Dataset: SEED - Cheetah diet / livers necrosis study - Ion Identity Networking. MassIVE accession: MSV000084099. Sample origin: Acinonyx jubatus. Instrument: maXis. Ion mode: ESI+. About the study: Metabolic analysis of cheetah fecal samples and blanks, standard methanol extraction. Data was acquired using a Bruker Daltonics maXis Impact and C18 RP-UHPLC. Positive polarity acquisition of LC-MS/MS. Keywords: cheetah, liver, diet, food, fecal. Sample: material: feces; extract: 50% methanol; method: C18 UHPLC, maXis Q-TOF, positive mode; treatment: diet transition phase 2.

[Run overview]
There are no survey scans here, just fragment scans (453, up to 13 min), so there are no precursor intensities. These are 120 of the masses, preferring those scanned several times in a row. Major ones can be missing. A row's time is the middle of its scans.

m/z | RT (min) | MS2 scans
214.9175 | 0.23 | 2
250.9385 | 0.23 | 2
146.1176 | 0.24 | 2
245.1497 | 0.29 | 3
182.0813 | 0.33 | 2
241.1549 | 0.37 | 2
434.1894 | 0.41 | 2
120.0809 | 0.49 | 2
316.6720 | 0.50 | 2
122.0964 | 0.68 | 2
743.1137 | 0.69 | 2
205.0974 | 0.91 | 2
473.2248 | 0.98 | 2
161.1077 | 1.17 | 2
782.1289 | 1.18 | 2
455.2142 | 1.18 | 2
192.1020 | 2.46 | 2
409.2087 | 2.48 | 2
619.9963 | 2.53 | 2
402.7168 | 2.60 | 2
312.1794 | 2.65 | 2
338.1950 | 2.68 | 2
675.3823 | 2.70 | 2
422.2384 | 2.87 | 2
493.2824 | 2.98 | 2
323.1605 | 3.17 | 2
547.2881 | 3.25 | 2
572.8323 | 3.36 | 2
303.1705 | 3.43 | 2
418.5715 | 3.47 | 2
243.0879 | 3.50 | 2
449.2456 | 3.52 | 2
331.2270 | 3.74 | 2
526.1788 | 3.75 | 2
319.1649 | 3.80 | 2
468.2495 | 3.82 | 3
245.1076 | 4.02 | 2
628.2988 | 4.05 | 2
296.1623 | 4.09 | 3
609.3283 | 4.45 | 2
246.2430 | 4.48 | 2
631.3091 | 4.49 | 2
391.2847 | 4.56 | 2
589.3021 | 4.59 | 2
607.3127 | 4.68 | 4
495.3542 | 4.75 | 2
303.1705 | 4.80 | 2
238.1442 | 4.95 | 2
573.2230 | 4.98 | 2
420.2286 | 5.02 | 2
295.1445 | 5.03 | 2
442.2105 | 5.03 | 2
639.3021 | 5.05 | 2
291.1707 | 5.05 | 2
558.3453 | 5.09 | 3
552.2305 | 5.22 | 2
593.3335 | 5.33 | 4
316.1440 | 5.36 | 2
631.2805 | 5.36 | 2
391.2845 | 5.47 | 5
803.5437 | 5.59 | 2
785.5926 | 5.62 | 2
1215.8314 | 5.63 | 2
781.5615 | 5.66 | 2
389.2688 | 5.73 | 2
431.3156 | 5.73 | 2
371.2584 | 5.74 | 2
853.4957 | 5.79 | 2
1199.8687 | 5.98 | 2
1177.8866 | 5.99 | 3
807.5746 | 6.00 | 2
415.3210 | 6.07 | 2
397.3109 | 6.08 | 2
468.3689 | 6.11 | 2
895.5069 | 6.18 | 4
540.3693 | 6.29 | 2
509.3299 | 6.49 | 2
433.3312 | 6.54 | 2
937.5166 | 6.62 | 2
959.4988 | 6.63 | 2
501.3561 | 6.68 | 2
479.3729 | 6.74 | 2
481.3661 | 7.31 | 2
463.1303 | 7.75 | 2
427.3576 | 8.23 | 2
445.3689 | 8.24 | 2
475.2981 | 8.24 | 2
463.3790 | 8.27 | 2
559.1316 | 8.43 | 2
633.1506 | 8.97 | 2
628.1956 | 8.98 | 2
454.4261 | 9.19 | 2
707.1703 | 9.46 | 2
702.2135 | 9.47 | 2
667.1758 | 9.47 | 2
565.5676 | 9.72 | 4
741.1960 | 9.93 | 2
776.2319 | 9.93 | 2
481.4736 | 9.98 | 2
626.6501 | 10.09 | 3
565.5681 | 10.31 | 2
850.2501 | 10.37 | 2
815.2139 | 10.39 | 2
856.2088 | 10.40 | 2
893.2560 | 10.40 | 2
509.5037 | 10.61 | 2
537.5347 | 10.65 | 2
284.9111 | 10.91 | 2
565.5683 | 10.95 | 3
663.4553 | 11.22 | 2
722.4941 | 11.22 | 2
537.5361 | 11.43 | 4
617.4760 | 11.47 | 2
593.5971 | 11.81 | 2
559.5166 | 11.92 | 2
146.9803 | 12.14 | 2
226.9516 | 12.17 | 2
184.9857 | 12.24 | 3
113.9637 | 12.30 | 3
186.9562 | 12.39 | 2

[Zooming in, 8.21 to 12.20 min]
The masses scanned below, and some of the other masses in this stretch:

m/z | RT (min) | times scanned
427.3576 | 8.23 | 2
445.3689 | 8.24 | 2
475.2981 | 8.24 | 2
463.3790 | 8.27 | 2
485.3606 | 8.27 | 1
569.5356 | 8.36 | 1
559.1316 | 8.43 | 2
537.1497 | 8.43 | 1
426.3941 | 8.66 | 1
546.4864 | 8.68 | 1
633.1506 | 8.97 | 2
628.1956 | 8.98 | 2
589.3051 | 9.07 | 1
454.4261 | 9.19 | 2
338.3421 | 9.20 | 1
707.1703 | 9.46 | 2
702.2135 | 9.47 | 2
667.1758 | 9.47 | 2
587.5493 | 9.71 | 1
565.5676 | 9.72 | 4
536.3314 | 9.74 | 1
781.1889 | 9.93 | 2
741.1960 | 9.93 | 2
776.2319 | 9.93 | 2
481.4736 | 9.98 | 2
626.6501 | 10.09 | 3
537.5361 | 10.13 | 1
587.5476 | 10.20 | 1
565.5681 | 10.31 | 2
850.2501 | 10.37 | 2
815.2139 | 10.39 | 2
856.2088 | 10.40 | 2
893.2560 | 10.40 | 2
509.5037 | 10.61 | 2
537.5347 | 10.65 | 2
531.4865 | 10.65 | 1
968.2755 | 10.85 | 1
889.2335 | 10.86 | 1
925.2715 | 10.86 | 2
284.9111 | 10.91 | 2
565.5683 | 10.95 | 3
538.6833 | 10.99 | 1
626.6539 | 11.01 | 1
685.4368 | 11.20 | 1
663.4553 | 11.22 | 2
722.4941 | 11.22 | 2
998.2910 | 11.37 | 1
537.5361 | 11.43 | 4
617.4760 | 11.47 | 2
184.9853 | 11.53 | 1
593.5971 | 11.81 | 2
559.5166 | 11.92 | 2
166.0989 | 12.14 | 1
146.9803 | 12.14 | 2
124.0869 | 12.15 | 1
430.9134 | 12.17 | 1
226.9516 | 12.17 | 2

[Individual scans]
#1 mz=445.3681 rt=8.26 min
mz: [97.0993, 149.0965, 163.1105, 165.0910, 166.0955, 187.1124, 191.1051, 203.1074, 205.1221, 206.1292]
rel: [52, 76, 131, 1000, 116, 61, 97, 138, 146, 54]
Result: Likely formula C29H48O3 ([M+H]+, ion C29H49O3+). Estimated probability 0.70. Likely class: Prenol lipids.
Ranked candidates for C29H48O3 [M+H]+:
Cc1c(C)c2c(c(C)c1O)CC(=O)C(C)(CCCC(C)CCCC(C)CCCC(C)C)O2, p=9%
Cc1c(C)c2c(c(C)c1O)CCC(C)(CCCC(C)CCCC(C)CCCC1(C)CO1)O2 (in silico), p=7%
Cc1c(C)c2c(c(C)c1O)CCC(C)(CCCC(C)CCCC(C)CCC1OC1(C)C)O2 (in silico), p=3%
something else, p=81%
Peaks:
149.0965 C10H13O+
165.0910 C10H13O2+
187.1124 C13H15O+
203.1074 C13H15O2+
205.1221 C13H17O2+

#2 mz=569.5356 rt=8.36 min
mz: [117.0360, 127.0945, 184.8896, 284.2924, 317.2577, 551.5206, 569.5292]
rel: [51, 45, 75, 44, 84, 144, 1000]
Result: Reads as inorganic or metal-containing ion. This scan alone may not settle the call. Estimated probability 0.52.

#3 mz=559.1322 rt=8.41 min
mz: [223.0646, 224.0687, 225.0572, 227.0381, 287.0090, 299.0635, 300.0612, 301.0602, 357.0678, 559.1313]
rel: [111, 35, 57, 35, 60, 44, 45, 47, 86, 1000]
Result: Reads as siloxane background ion. This scan alone may not settle the call. Estimated probability 0.93.

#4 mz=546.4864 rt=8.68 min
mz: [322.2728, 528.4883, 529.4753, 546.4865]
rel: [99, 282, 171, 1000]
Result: Ion formula probably C35H64NO3+. This scan alone may not settle the call.

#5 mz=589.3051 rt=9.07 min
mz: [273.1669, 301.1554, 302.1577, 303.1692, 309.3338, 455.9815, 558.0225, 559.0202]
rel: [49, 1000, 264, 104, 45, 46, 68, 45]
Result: Likely formula C33H40N4O6 ([M+H]+, ion C33H41N4O6+). Estimated probability 0.75.
Ranked candidates for C33H40N4O6 [M+H]+:
CCC1=C(C)C(=Cc2[nH]c(Cc3[nH]c(C=C4NC(=O)C(CC)=C4C)c(C)c3CCC(=O)O)c(CCC(=O)O)c2C)NC1=O, p=25%
CCC1=C(C)C(=Cc2[nH]c(Cc3[nH]c(C=C4NC(=O)C(C)=C4CC)c(C)c3CCC(=O)O)c(CCC(=O)O)c2C)NC1=O, p=20%
CCC1=C(C)C(=O)N=C1Cc1[nH]c(Cc2[nH]c(CC3=NC(=O)C(C)=C3CC)c(C)c2CCC(=O)O)c(CCC(=O)O)c1C, p=6%
CCC1=C(C)C(=O)NC1=Cc1[nH]c(Cc2[nH]c(CC3=NC(=O)C(C)=C3CC)c(CCC(=O)O)c2C)c(C)c1CCC(=O)O, p=4%
something else, p=45%
Peaks:
301.1554 C17H21N2O3+

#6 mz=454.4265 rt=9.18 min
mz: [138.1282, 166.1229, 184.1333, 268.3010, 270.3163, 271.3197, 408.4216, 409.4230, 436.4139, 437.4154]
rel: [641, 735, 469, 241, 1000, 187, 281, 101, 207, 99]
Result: [M+H]+ of C28H55NO3; a weak lead is 10-(octadecylamino)-10-oxodecanoic acid, CCCCCCCCCCCCCCCCCCNC(=O)CCCCCCCCC(=O)O or something close to it. Estimated probability 0.69. Likely class: Fatty Acyls.
Peaks:
138.1282 C9H16N+
166.1229 C10H16NO+
184.1333 C10H18NO2+
268.3010 C18H38N+ (loss of C10H18O3)
270.3163 C18H40N+ (loss of C10H16O3)
408.4216 C27H54NO+ (loss of CH2O2)
436.4139 C28H54NO2+ (loss of H2O)

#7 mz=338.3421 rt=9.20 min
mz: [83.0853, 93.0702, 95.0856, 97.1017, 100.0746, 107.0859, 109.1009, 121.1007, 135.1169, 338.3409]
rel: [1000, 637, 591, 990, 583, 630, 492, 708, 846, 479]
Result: Likely formula C22H43NO ([M+H]+, ion C22H44NO+). Estimated probability 0.96.
Peaks:
83.0853 C6H11+
93.0702 C7H9+
95.0856 C7H11+
97.1017 C7H13+
107.0859 C8H11+
109.1009 C8H13+
121.1007 C9H13+
135.1169 C10H15+
338.3409 precursor

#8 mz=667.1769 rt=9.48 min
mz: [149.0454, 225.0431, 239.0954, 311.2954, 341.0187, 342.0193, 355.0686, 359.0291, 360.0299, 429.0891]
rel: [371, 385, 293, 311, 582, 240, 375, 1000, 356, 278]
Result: Reads as siloxane background ion. Estimated probability 0.95.

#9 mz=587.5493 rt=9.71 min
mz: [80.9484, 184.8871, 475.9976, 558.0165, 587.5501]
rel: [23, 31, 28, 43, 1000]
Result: The ion is C36H72N2NaO2+. This ion alone may not settle the call.

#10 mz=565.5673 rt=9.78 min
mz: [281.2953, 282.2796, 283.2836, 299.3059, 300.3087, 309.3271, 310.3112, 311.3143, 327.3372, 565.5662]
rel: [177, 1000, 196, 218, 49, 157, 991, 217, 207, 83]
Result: [M+H]+ of C36H72N2O2; probably N-[2-(hexadecanoylamino)ethyl]octadecanamide, CCCCCCCCCCCCCCCCCC(=O)NCCNC(=O)CCCCCCCCCCCCCCC or a near isomer. Estimated probability 0.73.
Peaks:
281.2953 C18H37N2+
282.2796 C18H36NO+
299.3059 C18H39N2O+
309.3271 C20H41N2+
310.3112 C20H40NO+
327.3372 C20H43N2O+
565.5662 precursor

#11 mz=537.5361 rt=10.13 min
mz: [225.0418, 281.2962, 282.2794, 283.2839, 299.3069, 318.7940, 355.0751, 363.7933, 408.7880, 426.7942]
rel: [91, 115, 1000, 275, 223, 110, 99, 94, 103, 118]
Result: [M+H]+ of C34H68N2O2; a weak lead is N-[2-(hexadecanoylamino)ethyl]hexadecanamide, CCCCCCCCCCCCCCCC(=O)NCCNC(=O)CCCCCCCCCCCCCCC or something close to it. Estimated probability 0.63. Likely class: Fatty Acyls.
Peaks:
281.2962 C18H37N2+
282.2794 C18H36NO+
299.3069 C18H39N2O+

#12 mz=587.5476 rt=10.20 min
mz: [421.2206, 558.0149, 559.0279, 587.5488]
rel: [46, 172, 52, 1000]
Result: The ion is C36H72N2NaO2+. This ion alone may not settle the call.

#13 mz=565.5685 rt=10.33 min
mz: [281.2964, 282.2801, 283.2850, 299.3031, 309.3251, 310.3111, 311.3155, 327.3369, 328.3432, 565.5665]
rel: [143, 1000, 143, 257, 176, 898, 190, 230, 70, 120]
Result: [M+H]+ of C36H72N2O2; probably N-[2-(hexadecanoylamino)ethyl]octadecanamide, CCCCCCCCCCCCCCCCCC(=O)NCCNC(=O)CCCCCCCCCCCCCCC or a near isomer. Estimated probability 0.73. Likely class: Fatty Acyls.
Peaks:
281.2964 C18H37N2+
282.2801 C18H36NO+
310.3111 C20H40NO+
327.3369 C20H43N2O+
565.5665 precursor

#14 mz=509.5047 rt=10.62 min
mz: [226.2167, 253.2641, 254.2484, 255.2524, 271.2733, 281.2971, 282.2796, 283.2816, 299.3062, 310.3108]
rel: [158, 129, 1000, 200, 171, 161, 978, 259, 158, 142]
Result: [M+H]+ of C32H64N2O2; a weak lead is N-[2-(tetradecanoylamino)ethyl]hexadecanamide, CCCCCCCCCCCCCCCC(=O)NCCNC(=O)CCCCCCCCCCCCC or something close to it. Estimated probability 0.50. Likely class: Fatty Acyls.
Peaks:
226.2167 C14H28NO+
253.2641 C16H33N2+
254.2484 C16H32NO+
282.2796 C18H36NO+
299.3062 C18H39N2O+
310.3108 C20H40NO+ (loss of C12H25NO)

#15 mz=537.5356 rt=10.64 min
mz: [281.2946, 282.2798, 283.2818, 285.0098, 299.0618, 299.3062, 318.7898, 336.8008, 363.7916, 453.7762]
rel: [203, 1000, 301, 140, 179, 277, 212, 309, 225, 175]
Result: [M+H]+ of C34H68N2O2; a weak lead is N-[2-(hexadecanoylamino)ethyl]hexadecanamide, CCCCCCCCCCCCCCCC(=O)NCCNC(=O)CCCCCCCCCCCCCCC or something close to it. Some main peaks are unassigned, so the spectrum may be mixed.

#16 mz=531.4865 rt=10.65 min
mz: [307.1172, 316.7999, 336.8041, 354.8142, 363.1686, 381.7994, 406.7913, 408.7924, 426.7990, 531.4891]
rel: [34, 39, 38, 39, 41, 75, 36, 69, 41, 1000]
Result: Appears at about the same time as scan 14, and the two masses fit one molecule, C32H64N2O2, as [M+H]+ there and [M+Na]+ here. The ion is then C32H64N2NaO2+.

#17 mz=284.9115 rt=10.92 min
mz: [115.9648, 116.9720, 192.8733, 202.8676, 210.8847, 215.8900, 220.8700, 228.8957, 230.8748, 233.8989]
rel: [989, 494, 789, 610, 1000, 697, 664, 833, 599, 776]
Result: Reads as inorganic or metal-containing ion. Estimated probability 0.80.

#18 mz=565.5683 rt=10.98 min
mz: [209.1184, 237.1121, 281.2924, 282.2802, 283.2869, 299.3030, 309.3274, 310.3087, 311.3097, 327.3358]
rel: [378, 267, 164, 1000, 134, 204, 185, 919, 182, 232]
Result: [M+H]+ of C36H72N2O2; probably N-[2-(hexadecanoylamino)ethyl]octadecanamide, CCCCCCCCCCCCCCCCCC(=O)NCCNC(=O)CCCCCCCCCCCCCCC or a near isomer.

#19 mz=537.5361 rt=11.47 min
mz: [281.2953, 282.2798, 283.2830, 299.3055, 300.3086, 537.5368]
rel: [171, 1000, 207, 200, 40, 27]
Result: [M+H]+ of C34H68N2O2; a weak lead is N-[2-(hexadecanoylamino)ethyl]hexadecanamide, CCCCCCCCCCCCCCCC(=O)NCCNC(=O)CCCCCCCCCCCCCCC or something close to it. Estimated probability 0.68. Likely class: Fatty Acyls.
Peaks:
281.2953 C18H37N2+
282.2798 C18H36NO+
299.3055 C18H39N2O+
537.5368 precursor

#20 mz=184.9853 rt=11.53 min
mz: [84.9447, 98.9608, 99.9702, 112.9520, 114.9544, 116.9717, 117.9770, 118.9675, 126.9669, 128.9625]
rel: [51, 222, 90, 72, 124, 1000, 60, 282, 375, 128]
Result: Reads as inorganic or metal-containing ion. Estimated probability 0.80.

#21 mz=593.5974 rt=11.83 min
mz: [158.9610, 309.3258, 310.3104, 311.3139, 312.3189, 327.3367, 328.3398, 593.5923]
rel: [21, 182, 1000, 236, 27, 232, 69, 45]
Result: [M+H]+ of C38H76N2O2; probably CCCCCCCCCCCCCCCCCC(=O)NCCNC(=O)CCCCCCCCCCCCCCCCC or a near isomer. Estimated probability 0.75. Likely class: Fatty Acyls.
Peaks:
309.3258 C20H41N2+
310.3104 C20H40NO+
327.3367 C20H43N2O+
593.5923 precursor

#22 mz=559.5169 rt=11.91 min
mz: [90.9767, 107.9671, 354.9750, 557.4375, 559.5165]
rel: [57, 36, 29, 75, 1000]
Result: Reads as inorganic or metal-containing ion. Estimated probability 0.65.

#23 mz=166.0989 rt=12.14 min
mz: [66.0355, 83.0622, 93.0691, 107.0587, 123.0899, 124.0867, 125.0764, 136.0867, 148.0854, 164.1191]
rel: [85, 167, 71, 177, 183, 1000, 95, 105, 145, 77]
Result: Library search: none. No formula scored well. Fragments with one fitting formula: 136.0867 C7H10N3+, 124.0867 C6H10N3+.

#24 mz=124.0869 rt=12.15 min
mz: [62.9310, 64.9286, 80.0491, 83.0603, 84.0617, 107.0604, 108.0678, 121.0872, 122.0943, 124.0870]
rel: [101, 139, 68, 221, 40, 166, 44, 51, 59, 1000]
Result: The ion is C6H10N3+. Estimated probability 1.00. Likely class: Diazines.
Peaks:
80.0491 C5H6N+ (loss of CH4N2)
83.0603 C4H7N2+ (loss of C2H3N)
107.0604 C6H7N2+ (loss of NH3)
108.0678 C6H8N2+•
124.0870 precursor

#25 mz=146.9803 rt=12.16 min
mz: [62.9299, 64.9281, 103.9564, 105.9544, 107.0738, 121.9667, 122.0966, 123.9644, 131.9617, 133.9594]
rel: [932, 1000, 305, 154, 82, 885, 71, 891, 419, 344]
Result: Reads as inorganic or metal-containing ion. Estimated probability 0.80.

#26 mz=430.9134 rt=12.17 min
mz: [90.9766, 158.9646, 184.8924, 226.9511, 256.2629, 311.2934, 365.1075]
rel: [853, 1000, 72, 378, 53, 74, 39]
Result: Reads as salt cluster ion. Estimated probability 0.84.

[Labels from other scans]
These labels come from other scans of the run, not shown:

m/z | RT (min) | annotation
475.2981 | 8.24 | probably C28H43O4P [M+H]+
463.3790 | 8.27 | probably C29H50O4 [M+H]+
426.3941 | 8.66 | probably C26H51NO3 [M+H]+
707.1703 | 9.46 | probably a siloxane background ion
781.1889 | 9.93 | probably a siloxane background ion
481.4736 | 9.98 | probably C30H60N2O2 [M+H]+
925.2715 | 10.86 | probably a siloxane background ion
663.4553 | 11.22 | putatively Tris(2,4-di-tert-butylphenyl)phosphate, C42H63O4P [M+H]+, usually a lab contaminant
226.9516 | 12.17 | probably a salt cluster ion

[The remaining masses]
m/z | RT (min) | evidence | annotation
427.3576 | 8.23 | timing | probably [M+H-2H2O]+ of the molecule that gives 463.3790 (C29H50O4)
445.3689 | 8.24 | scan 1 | probably C29H48O3 [M+H]+
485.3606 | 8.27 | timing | probably [M+Na]+ of the molecule that gives 463.3790 (C29H50O4)
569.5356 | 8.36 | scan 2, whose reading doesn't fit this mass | unlabelled
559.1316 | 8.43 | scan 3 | probably a siloxane background ion
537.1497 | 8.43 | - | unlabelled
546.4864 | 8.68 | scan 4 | tentatively C35H64NO3+
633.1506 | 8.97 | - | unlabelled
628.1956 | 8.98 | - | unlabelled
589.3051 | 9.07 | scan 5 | probably C33H40N4O6 [M+H]+
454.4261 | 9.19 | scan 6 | tentatively 10-(octadecylamino)-10-oxodecanoic acid or an isomer, C28H55NO3 [M+H]+, usually a lab contaminant
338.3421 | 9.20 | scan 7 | probably C22H43NO [M+H]+
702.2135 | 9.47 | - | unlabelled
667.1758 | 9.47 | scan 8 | probably a siloxane background ion
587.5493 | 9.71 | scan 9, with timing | probably [M+Na]+ of the molecule that gives 565.5676 (likely N-[2-(hexadecanoylamino)ethyl]octadecanamide or an isomer), usually a lab contaminant
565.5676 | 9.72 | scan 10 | likely N-[2-(hexadecanoylamino)ethyl]octadecanamide or an isomer, C36H72N2O2 [M+H]+, usually a lab contaminant
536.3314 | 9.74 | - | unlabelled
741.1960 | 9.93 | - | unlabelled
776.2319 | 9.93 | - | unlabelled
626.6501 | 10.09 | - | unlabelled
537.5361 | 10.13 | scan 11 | tentatively N-[2-(hexadecanoylamino)ethyl]hexadecanamide or an isomer, C34H68N2O2 [M+H]+, usually a lab contaminant
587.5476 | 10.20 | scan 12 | probably C36H72N2NaO2+
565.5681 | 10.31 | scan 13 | likely N-[2-(hexadecanoylamino)ethyl]octadecanamide or an isomer, C36H72N2O2 [M+H]+, usually a lab contaminant
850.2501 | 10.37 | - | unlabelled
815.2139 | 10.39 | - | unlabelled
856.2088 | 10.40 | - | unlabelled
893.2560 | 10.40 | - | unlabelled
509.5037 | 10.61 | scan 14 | tentatively N-[2-(tetradecanoylamino)ethyl]hexadecanamide or an isomer, C32H64N2O2 [M+H]+, usually a lab contaminant
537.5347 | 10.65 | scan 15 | tentatively N-[2-(hexadecanoylamino)ethyl]hexadecanamide or an isomer, C34H68N2O2 [M+H]+ (the spectrum may be mixed), usually a lab contaminant
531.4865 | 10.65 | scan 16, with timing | probably [M+Na]+ of the molecule that gives 509.5037 (C32H64N2O2), usually a lab contaminant
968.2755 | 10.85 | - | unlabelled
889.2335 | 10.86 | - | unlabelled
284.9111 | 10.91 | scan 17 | probably an inorganic or metal-containing ion
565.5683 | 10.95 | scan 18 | likely N-[2-(hexadecanoylamino)ethyl]octadecanamide or an isomer, C36H72N2O2 [M+H]+, usually a lab contaminant
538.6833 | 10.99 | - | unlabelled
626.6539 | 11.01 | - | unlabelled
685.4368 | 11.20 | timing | probably [M+Na]+ of the molecule that gives 663.4553 (putatively Tris(2,4-di-tert-butylphenyl)phosphate), usually a lab contaminant
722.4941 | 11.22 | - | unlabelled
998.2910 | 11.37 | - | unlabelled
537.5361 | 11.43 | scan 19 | tentatively N-[2-(hexadecanoylamino)ethyl]hexadecanamide or an isomer, C34H68N2O2 [M+H]+, usually a lab contaminant
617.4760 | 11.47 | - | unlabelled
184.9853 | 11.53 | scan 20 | probably an inorganic or metal-containing ion
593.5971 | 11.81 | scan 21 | likely CCCCCCCCCCCCCCCCCC(=O)NCCNC(=O)CCCCCCCCCCCCCCCCC or an isomer, C38H76N2O2 [M+H]+, usually a lab contaminant
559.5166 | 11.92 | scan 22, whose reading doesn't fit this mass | unlabelled
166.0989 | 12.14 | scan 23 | unlabelled
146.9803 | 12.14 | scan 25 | probably an inorganic or metal-containing ion
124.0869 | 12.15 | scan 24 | C6H10N3+
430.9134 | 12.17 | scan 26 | probably a salt cluster ion

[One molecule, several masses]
- At 8.27 min, 3 masses probably come from one molecule, C29H50O4: 463.3790 [M+H]+, 485.3606 [M+Na]+ and 427.3576 [M+H-2H2O]+.
- At 9.72 min, 2 masses probably come from one molecule, likely N-[2-(hexadecanoylamino)ethyl]octadecanamide or an isomer (C36H72N2O2), usually a lab contaminant: 565.5676 [M+H]+ and 587.5493 [M+Na]+.
- At 10.61 min, 2 masses probably come from one molecule, tentatively N-[2-(tetradecanoylamino)ethyl]hexadecanamide or an isomer (C32H64N2O2), usually a lab contaminant: 509.5037 [M+H]+ and 531.4865 [M+Na]+.
- At 11.22 min, 2 masses probably come from one molecule, putatively Tris(2,4-di-tert-butylphenyl)phosphate (C42H63O4P), usually a lab contaminant: 663.4553 [M+H]+ and 685.4368 [M+Na]+.